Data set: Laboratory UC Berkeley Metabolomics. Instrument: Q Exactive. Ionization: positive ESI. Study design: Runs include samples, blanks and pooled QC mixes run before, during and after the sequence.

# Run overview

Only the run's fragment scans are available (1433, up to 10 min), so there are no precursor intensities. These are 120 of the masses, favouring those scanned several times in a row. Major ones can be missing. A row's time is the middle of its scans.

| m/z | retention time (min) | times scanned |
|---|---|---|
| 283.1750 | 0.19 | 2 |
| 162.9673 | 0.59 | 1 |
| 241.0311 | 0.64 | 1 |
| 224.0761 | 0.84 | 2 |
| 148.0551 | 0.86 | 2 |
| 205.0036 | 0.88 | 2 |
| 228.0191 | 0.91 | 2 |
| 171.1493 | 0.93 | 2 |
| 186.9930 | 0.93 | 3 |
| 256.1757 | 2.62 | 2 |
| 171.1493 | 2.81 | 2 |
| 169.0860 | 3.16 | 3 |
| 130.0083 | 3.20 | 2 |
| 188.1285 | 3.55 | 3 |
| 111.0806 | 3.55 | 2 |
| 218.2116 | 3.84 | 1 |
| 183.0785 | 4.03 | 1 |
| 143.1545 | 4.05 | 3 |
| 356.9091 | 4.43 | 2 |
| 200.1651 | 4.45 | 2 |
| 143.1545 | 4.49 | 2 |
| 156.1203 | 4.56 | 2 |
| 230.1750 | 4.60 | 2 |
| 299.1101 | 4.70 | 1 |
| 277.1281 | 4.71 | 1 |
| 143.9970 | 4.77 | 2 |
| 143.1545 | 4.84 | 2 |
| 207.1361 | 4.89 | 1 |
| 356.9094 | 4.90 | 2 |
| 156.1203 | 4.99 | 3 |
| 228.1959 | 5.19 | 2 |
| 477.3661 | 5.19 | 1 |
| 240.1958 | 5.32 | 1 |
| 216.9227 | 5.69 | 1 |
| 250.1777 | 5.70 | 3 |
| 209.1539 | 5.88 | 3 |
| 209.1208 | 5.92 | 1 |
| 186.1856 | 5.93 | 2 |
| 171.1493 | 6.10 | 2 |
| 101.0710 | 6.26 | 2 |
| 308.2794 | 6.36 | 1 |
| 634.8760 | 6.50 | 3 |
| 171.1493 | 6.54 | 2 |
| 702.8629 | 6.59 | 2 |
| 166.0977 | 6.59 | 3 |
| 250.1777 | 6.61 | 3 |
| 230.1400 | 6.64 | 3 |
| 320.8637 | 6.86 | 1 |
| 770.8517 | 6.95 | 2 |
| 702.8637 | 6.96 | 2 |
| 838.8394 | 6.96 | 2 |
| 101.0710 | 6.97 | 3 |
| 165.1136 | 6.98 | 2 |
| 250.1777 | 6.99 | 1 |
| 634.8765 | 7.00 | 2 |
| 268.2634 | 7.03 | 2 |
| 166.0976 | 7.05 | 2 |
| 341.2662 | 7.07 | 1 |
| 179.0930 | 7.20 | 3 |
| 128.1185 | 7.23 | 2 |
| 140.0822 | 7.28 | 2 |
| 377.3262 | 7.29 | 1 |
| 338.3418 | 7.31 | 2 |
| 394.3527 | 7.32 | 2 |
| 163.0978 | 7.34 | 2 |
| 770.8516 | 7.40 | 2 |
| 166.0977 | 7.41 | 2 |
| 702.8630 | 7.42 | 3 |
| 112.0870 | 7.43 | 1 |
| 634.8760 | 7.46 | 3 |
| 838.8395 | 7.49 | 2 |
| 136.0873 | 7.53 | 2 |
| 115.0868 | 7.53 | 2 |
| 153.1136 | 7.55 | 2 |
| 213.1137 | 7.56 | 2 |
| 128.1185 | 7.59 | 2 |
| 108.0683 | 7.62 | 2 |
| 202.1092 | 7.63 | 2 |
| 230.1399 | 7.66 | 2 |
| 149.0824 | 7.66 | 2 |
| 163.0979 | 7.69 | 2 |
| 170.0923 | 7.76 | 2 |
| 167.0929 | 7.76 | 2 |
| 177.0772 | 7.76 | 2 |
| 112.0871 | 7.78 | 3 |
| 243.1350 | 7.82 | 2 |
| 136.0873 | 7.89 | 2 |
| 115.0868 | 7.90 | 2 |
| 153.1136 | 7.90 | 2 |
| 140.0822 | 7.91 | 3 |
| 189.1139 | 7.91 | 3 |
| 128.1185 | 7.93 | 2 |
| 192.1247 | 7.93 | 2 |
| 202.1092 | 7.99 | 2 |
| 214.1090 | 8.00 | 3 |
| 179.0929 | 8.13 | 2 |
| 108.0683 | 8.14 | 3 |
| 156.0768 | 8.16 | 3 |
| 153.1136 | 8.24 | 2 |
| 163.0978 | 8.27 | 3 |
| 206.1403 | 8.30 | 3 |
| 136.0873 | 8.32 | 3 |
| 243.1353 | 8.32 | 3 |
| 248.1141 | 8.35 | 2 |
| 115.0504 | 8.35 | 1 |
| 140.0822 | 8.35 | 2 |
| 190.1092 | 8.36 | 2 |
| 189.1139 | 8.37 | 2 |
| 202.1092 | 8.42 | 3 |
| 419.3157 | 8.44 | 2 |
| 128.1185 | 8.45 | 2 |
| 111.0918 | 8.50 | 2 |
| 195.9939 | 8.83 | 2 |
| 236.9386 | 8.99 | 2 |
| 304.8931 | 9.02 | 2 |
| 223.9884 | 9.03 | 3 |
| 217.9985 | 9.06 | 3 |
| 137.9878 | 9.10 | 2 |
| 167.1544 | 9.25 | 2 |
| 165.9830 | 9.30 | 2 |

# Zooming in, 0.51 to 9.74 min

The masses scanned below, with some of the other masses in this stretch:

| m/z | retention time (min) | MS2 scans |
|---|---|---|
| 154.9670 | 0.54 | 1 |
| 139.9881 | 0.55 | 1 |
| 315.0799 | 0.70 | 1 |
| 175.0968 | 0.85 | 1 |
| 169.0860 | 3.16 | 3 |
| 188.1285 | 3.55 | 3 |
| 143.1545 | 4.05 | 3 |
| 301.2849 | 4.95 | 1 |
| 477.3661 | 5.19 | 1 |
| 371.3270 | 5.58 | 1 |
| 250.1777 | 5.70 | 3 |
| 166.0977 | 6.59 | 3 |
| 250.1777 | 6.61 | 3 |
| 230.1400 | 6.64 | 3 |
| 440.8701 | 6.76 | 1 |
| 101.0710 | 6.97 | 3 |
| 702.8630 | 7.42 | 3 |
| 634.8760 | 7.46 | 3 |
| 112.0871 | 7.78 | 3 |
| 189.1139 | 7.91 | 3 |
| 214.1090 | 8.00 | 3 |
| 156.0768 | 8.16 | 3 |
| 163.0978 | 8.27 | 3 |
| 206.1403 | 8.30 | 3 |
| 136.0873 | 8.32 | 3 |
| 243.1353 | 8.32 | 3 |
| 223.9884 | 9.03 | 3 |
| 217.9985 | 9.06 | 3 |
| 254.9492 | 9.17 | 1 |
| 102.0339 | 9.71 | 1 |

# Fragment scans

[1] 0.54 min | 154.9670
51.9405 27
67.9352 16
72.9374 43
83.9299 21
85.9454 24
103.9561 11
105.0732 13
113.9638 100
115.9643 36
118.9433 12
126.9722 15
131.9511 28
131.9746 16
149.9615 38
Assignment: Reads as inorganic or metal-containing ion.

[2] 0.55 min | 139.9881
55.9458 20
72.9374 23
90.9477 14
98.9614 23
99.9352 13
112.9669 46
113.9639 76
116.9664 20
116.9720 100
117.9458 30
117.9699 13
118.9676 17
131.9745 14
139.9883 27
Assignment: Reads as inorganic or metal-containing ion.

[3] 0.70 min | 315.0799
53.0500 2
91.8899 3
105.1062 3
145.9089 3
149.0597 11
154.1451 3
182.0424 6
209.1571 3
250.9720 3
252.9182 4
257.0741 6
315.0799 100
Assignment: Tentatively EDTA, O=C(O)CN(CCN(CC(=O)O)CC(=O)O)CC(=O)O (C10H16N2O8, [M+Na]+).

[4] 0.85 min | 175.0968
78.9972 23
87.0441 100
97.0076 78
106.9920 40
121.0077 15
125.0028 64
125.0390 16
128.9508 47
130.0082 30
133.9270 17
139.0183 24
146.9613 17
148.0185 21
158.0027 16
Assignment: Tentative composition C8H15O4+. This spectrum alone may not be enough to confirm it. Much of the strong signal is not assigned to this ion.

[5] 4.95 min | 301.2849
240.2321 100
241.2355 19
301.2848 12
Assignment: Likely lauramidopropyl dimethylamine oxide, CCCCCCCCCCCC(=O)NCCC[N+](C)(C)[O-] or a close isomer (C17H36N2O2, [M+H]+).

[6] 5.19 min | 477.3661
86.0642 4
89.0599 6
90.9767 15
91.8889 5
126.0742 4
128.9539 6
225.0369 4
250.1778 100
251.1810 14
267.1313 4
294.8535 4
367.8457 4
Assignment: [2M+Na]+ of C13H25NO2; a weak lead is 13-aminotridec-8-enoic acid, NCCCCC=CCCCCCCC(=O)O or something close to it. Likely class: Fatty Acyls. This ion alone may not settle the call.

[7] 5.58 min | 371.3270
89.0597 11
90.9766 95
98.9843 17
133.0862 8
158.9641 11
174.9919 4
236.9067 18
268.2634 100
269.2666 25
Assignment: Composition C21H43N2O3+; not identified further. Much of the strong signal is not assigned to this ion.

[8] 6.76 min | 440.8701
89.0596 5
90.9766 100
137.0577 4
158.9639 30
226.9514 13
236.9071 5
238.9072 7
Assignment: Reads as inorganic or metal-containing ion.

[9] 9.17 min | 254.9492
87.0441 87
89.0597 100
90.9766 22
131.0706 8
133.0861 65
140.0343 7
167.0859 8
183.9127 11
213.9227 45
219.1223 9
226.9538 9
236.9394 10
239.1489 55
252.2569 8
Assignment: Mass differences fit H2O to 236.9394. No confident formula. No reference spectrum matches.

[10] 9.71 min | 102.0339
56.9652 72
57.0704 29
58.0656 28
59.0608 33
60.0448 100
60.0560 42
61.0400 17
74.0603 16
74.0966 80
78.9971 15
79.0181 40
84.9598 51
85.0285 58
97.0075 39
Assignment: No confident formula. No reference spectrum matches.

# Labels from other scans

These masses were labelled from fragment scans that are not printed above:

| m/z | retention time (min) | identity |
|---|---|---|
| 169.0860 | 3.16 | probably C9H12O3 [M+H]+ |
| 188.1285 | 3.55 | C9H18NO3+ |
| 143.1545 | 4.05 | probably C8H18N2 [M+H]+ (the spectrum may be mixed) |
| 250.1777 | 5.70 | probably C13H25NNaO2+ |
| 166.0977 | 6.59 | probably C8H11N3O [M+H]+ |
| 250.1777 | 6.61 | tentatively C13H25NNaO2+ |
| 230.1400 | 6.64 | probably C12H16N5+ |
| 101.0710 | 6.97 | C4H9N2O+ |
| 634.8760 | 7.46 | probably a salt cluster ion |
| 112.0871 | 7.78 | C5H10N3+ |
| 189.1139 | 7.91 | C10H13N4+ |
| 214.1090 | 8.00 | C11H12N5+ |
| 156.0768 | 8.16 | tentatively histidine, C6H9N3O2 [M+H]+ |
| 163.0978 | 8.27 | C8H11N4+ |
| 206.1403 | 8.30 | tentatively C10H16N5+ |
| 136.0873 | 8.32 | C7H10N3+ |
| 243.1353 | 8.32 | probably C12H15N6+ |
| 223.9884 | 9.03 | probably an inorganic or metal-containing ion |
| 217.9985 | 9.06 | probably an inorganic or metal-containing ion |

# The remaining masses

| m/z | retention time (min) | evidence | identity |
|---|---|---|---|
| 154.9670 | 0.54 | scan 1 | probably an inorganic or metal-containing ion |
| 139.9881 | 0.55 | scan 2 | probably an inorganic or metal-containing ion |
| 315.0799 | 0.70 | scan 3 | tentatively EDTA, C10H16N2O8 [M+Na]+, usually a lab contaminant |
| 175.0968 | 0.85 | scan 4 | tentatively C8H15O4+ (the spectrum may be mixed) |
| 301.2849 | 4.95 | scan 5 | likely lauramidopropyl dimethylamine oxide or an isomer, C17H36N2O2 [M+H]+, usually a lab contaminant |
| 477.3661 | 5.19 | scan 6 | tentatively 13-aminotridec-8-enoic acid or an isomer, C13H25NO2 [2M+Na]+ |
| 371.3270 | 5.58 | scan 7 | probably C21H43N2O3+ (the spectrum may be mixed) |
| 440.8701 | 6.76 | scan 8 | probably an inorganic or metal-containing ion |
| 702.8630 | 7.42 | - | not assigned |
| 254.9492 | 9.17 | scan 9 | not assigned |
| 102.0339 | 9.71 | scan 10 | not assigned |